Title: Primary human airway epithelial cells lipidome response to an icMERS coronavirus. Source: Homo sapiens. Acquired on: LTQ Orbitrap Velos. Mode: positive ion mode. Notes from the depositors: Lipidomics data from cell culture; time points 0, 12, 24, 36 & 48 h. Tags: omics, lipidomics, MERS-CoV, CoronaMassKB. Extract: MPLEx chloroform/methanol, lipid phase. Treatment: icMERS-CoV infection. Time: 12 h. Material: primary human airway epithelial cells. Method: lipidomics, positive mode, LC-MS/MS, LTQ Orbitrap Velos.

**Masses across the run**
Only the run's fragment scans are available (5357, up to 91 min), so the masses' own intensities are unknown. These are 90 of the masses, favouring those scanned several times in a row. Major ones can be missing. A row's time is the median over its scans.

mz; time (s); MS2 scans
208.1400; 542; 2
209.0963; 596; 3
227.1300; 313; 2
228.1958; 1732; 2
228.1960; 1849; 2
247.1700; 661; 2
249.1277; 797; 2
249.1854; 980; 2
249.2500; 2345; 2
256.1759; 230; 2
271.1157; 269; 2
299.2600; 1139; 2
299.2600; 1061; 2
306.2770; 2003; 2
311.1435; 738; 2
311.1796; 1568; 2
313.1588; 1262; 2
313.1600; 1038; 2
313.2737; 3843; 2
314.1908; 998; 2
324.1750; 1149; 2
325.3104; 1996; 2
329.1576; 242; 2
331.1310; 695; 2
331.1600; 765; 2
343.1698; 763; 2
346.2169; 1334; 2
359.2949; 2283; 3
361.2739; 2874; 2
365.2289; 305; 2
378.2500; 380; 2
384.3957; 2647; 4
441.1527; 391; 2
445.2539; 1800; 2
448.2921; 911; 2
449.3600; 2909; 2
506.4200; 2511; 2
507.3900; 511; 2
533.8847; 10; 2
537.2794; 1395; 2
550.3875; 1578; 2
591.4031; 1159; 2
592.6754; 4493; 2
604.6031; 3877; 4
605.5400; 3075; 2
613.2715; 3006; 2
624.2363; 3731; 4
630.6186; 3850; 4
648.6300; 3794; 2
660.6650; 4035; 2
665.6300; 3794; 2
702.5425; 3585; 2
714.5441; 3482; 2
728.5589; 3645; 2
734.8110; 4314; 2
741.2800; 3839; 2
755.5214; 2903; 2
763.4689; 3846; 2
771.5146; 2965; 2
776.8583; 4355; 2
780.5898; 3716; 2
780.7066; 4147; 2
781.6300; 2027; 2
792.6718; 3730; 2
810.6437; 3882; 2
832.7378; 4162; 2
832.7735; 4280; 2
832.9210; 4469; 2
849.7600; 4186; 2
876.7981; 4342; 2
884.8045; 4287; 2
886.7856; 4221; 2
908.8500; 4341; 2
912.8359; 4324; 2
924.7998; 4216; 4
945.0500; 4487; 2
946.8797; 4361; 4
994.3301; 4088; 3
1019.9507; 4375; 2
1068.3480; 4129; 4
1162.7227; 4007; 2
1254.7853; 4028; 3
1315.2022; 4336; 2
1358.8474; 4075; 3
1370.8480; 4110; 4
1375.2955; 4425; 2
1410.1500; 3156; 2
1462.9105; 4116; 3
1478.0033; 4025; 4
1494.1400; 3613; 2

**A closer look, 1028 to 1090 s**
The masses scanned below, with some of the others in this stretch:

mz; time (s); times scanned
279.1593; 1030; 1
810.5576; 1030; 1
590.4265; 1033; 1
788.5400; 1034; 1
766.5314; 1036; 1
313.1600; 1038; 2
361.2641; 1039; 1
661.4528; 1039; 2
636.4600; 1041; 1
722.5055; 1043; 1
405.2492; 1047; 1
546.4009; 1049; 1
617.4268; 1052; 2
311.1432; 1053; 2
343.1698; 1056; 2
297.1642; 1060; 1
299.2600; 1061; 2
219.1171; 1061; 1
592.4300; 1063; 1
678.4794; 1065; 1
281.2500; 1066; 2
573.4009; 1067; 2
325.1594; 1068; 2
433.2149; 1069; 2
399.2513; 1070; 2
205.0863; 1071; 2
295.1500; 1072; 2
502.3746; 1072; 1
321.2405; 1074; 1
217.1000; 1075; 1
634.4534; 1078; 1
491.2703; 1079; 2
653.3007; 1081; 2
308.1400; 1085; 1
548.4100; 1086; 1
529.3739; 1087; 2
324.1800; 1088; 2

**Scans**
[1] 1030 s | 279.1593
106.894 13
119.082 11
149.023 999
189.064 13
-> Ion C16H23O4+, likely [M+H]+ of C16H22O4; structure open. (p = 0.91). Likely class: Benzene and substituted derivatives.
Peak assignments: m/z 149.023 C8H5O3+

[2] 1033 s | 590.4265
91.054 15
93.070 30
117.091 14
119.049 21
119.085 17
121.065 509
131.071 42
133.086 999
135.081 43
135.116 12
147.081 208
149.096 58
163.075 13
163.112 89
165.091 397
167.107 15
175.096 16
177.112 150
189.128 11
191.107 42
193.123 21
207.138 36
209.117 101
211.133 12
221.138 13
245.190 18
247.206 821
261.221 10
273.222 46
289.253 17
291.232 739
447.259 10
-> [M+NH4]+ of C31H56O9; a weak lead is CCCCCCCCCc1ccc(OCCOCCOCCOCCOCCOCCOCCOCCO)cc1 or something close to it. (p = 0.52).
Chance of each structure for C31H56O9 [M+NH4]+: CCCCCCCCCc1ccc(OCCOCCOCCOCCOCCOCCOCCOCCO)cc1, p=0.17; CCCCCCC(C)(C)c1ccc(OCCOCCOCCOCCOCCOCCOCCOCCO)cc1, p=0.06; CCC(C)CCC(CC)c1ccc(OCCOCCOCCOCCOCCOCCOCCOCCO)cc1, p=0.04; CCCCC(CCCC)c1ccc(OCCOCCOCCOCCOCCOCCOCCOCCO)cc1, p=0.04; CCCCCC(C)(CC)c1ccc(OCCOCCOCCOCCOCCOCCOCCOCCO)cc1, p=0.03; other, p=0.66
Peak assignments: m/z 121.065 C8H9O+; m/z 131.071 C6H11O3+; m/z 135.081 C9H11O+; m/z 147.081 C10H11O+; m/z 149.096 C10H13O+; m/z 163.112 C11H15O+; m/z 165.091 C10H13O2+; m/z 191.107 C12H15O2+; m/z 209.117 C12H17O3+; m/z 247.206 C17H27O+; m/z 273.222 C19H29O+; m/z 291.232 C19H31O2+

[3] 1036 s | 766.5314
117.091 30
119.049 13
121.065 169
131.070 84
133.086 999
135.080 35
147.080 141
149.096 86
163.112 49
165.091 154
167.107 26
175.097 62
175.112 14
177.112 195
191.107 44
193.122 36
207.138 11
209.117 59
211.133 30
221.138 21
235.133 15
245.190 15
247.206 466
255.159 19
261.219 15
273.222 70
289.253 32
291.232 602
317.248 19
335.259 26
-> [M+NH4]+ of C39H72O13; a weak lead is CCCCCCCCCc1ccc(OCCOCCOCCOCCOCCOCCOCCOCCOCCOCCOCCOCCO)cc1 or something close to it. (p = 0.53). Likely class: Phenol ethers.
Chance of each structure for C39H72O13 [M+NH4]+: CCCCCCCCCc1ccc(OCCOCCOCCOCCOCCOCCOCCOCCOCCOCCOCCOCCO)cc1, p=0.20; CCC(C)CCC(CC)c1ccc(OCCOCCOCCOCCOCCOCCOCCOCCOCCOCCOCCOCCO)cc1, p=0.04; CCCCCCC(C)(C)c1ccc(OCCOCCOCCOCCOCCOCCOCCOCCOCCOCCOCCOCCO)cc1, p=0.03; other, p=0.73
Peak assignments: m/z 121.065 C8H9O+; m/z 131.070 C6H11O3+; m/z 133.086 C6H13O3+; m/z 147.080 C10H11O+; m/z 149.096 C10H13O+; m/z 163.112 C11H15O+; m/z 165.091 C10H13O2+; m/z 175.097 C8H15O4+; m/z 177.112 C8H17O4+; m/z 191.107 C12H15O2+; m/z 209.117 C12H17O3+; m/z 247.206 C17H27O+; m/z 273.222 C19H29O+; m/z 291.232 C19H31O2+

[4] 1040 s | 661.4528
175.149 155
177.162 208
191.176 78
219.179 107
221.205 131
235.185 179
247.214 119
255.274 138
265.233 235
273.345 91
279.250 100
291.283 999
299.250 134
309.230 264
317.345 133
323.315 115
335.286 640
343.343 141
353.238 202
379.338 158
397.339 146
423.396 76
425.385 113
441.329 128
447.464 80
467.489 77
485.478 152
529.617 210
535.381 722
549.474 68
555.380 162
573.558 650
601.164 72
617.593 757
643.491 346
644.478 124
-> Ion formula probably C35H65O11+. This scan alone may not settle the call. Some main peaks are unassigned, so the spectrum may be mixed.

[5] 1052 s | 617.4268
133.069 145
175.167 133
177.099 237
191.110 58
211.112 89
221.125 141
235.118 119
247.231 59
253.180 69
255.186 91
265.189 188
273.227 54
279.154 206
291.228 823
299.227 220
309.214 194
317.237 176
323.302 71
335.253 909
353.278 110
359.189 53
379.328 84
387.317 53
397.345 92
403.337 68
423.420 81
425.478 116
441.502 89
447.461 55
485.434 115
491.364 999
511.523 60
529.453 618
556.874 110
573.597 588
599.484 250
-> Ion formula C33H61O10+; adduct and structure open. This scan alone may not settle the call. Some main peaks are unassigned, so the spectrum may be mixed.

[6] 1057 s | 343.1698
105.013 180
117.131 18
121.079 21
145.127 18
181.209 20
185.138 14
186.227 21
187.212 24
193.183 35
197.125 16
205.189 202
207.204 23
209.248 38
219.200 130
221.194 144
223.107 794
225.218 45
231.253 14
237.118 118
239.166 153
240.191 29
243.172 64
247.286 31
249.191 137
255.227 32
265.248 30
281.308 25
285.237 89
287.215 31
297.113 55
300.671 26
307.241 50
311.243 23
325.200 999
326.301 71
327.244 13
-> Ion formula probably C24H23O2+. This scan alone may not settle the call. Some main peaks are unassigned, so the spectrum may be mixed.

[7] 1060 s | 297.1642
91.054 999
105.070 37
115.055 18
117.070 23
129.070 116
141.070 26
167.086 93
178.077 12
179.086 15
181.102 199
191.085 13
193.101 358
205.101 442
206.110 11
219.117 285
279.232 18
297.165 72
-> Ion formula C23H21+; adduct and structure open. (p = 0.94).
Peak assignments: m/z 91.054 C7H7+; m/z 129.070 C10H9+; m/z 167.086 C13H11+; m/z 181.102 C14H13+; m/z 193.101 C15H13+; m/z 205.101 C16H13+ loss of C7H8; m/z 219.117 C17H15+ loss of C6H6; m/z 297.165 precursor

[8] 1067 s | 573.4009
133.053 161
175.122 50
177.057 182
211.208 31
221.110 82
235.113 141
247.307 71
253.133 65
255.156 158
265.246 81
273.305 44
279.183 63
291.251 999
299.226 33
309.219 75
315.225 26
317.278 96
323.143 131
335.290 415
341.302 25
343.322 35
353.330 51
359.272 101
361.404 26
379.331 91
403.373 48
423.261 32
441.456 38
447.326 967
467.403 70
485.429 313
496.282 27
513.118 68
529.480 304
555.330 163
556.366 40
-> Ion formula probably C31H57O9+. This scan alone may not settle the call. Some main peaks are unassigned, so the spectrum may be mixed.

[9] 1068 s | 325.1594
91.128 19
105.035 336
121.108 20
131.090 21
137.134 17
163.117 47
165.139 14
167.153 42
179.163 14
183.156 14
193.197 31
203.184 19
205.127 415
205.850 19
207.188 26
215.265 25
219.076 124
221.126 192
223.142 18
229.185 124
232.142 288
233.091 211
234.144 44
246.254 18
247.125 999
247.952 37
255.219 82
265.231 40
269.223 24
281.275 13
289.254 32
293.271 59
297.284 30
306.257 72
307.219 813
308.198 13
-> Ion formula C24H21O+; adduct and structure open. This scan alone may not settle the call. Some main peaks are unassigned, so the spectrum may be mixed.

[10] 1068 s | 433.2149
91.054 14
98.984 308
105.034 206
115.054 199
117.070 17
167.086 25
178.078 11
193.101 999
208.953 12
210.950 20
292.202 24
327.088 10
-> By mass alone: 115.054 C9H7+. Formula candidates: C24H34O5P+, score 0.16.

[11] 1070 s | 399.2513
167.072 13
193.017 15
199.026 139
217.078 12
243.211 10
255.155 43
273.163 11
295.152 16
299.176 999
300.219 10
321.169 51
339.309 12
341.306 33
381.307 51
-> [M+H]+ of C18H39O7P, probably Tri(butoxyethyl)phosphate, CCCCOCCOP(=O)(OCCOCCCC)OCCOCCCC. (p = 0.85). Likely class: Organic phosphoric acids and derivatives. This scan alone may not settle the call.
Chance of each structure for C18H39O7P [M+H]+: Tri(butoxyethyl)phosphate, CCCCOCCOP(=O)(OCCOCCCC)OCCOCCCC, p=0.85; other, p=0.15
Peak assignments: m/z 299.176 C16H28O3P+

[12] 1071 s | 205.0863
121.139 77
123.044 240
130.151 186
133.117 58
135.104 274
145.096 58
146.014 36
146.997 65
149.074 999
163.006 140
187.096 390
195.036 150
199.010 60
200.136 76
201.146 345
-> Ion formula probably C12H13O3+. This scan alone may not settle the call. Some main peaks are unassigned, so the spectrum may be mixed.

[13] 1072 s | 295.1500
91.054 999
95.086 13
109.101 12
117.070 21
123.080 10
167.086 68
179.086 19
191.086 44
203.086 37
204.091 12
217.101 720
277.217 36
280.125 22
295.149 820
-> Ion formula probably C23H19+. (p = 0.69).
Peak assignments: m/z 91.054 C7H7+; m/z 167.086 C13H11+; m/z 191.086 C15H11+; m/z 217.101 C17H13+ loss of C6H6; m/z 295.149 precursor

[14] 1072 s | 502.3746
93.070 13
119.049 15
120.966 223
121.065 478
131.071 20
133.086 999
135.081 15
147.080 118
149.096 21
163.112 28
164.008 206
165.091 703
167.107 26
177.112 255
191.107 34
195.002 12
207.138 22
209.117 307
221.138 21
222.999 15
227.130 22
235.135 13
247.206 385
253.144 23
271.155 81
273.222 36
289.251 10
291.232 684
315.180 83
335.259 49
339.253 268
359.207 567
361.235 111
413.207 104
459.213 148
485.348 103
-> [M+NH4]+ of C27H48O7; a weak lead is CCCCCCCCCc1ccc(OCCOCCOCCOCCOCCOCCO)cc1 or something close to it. (p = 0.51). Likely class: Benzene and substituted derivatives.
Chance of each structure for C27H48O7 [M+NH4]+: CCCCCCCCCc1ccc(OCCOCCOCCOCCOCCOCCO)cc1, p=0.28; CCCCCCC(C)(C)c1ccc(OCCOCCOCCOCCOCCOCCO)cc1, p=0.28; CCC(C)CCC(CC)c1ccc(OCCOCCOCCOCCOCCOCCO)cc1, p=0.04; other, p=0.40
Peak assignments: m/z 121.065 C8H9O+; m/z 147.080 C10H11O+; m/z 165.091 C10H13O2+; m/z 209.117 C12H17O3+; m/z 247.206 C17H27O+; m/z 271.155 C14H23O5+; m/z 315.180 C16H27O6+; m/z 339.253 C20H35O4+; m/z 359.207 C18H31O7+; m/z 485.348 C27H49O7+ loss of NH3

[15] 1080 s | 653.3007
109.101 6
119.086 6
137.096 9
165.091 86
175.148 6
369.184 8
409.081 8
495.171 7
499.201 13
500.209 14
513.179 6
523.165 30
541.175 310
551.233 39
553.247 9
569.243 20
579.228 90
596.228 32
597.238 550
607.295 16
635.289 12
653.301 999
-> Precursor loses C4H8 to 597.238. Formula candidates: C29H49O16+, score 0.85. Top candidate: [M+H]+ of C29H48O16. Under C29H49O16+: peaks explained: 597.238 C25H41O16+, 579.228 C25H39O15+, 551.233 C24H39O14+, 541.175 C21H33O16+, 523.165 C21H31O15+, 165.091 C10H13O2+.

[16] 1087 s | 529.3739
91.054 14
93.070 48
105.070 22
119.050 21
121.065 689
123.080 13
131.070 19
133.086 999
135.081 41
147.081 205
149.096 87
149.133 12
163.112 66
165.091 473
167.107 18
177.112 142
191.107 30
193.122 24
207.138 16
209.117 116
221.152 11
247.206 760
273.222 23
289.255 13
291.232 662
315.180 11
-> [M+H]+ of C29H52O8; a weak lead is CCCCCCCCCc1ccc(OCCOCCOCCOCCOCCOCCOCCO)cc1 or something close to it. (p = 0.51).
Chance of each structure for C29H52O8 [M+H]+: CCCCCCCCCc1ccc(OCCOCCOCCOCCOCCOCCOCCO)cc1, p=0.38; CCCCCCC(C)(C)c1ccc(OCCOCCOCCOCCOCCOCCOCCO)cc1, p=0.07; CCCCCCCCCc1ccccc1OCCOCCOCCOCCOCCOCCOCCO, p=0.05; other, p=0.50
Peak assignments: m/z 93.070 C7H9+; m/z 121.065 C8H9O+; m/z 135.081 C9H11O+; m/z 147.081 C10H11O+; m/z 149.096 C10H13O+; m/z 163.112 C11H15O+; m/z 165.091 C10H13O2+; m/z 209.117 C12H17O3+; m/z 247.206 C17H27O+; m/z 291.232 C19H31O2+

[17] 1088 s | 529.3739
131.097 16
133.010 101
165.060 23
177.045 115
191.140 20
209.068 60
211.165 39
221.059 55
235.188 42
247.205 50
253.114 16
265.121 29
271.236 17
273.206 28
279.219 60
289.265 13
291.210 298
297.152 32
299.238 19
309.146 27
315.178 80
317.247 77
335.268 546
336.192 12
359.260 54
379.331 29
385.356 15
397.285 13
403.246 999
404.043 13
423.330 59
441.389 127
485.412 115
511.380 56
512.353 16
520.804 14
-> Ion formula C29H53O8+; adduct and structure open. This scan alone may not settle the call. Some main peaks are unassigned, so the spectrum may be mixed.

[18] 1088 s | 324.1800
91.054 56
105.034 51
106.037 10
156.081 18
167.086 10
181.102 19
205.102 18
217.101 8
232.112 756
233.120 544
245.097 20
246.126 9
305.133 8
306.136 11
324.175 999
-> By mass alone: 91.054 C7H7+. Formula candidates: C17H26NO5+, score 0.19.

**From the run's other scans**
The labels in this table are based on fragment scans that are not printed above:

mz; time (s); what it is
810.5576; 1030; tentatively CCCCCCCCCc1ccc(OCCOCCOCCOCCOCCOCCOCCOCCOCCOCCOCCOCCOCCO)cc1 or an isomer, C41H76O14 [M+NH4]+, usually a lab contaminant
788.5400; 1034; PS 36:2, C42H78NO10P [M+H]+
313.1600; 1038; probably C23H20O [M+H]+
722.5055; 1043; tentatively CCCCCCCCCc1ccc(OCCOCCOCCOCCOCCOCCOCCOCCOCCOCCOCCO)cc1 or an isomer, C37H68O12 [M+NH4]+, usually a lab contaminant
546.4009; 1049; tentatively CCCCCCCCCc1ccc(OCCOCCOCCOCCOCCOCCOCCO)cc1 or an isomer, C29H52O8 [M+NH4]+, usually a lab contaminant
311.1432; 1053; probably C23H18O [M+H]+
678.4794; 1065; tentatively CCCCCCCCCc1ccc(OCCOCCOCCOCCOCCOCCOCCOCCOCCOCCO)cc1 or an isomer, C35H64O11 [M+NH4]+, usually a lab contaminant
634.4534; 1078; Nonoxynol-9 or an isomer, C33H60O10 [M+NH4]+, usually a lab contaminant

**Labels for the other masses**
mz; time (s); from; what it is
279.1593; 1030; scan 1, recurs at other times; probably C16H22O4 [M+H]+ (perhaps background, or a peak's tail)
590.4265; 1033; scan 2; tentatively CCCCCCCCCc1ccc(OCCOCCOCCOCCOCCOCCOCCOCCO)cc1 or an isomer, C31H56O9 [M+NH4]+, usually a lab contaminant
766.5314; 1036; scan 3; tentatively CCCCCCCCCc1ccc(OCCOCCOCCOCCOCCOCCOCCOCCOCCOCCOCCOCCO)cc1 or an isomer, C39H72O13 [M+NH4]+, usually a lab contaminant
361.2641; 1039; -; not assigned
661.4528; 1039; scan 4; tentatively C35H65O11+ (the spectrum may be mixed), in a PEG-type series, so probably a contaminant
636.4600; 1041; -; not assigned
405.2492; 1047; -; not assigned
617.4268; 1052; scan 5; probably C33H61O10+ (the spectrum may be mixed), in a PEG-type series, so probably a contaminant
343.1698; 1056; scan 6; tentatively C24H23O2+ (the spectrum may be mixed)
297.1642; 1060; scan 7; C23H21+
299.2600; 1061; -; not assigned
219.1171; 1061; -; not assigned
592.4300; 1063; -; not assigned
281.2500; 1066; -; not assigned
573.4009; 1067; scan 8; tentatively C31H57O9+ (the spectrum may be mixed), in a PEG-type series, so probably a contaminant
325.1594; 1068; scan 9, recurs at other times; probably C24H21O+ (the spectrum may be mixed) (perhaps background, or a peak's tail)
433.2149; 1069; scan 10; not assigned
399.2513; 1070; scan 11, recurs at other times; likely Tri(butoxyethyl)phosphate, C18H39O7P [M+H]+, usually a lab contaminant (perhaps background, or a peak's tail)
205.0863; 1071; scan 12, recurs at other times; tentatively C12H13O3+ (the spectrum may be mixed) (perhaps background, or a peak's tail)
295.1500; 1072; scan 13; tentatively C23H19+
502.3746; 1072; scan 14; tentatively CCCCCCCCCc1ccc(OCCOCCOCCOCCOCCOCCO)cc1 or an isomer, C27H48O7 [M+NH4]+, usually a lab contaminant
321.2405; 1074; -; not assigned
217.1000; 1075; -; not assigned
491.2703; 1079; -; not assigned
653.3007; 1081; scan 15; not assigned
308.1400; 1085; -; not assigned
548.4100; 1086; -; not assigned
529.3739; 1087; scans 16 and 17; tentatively CCCCCCCCCc1ccc(OCCOCCOCCOCCOCCOCCOCCO)cc1 or an isomer, C29H52O8 [M+H]+, usually a lab contaminant
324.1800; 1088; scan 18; not assigned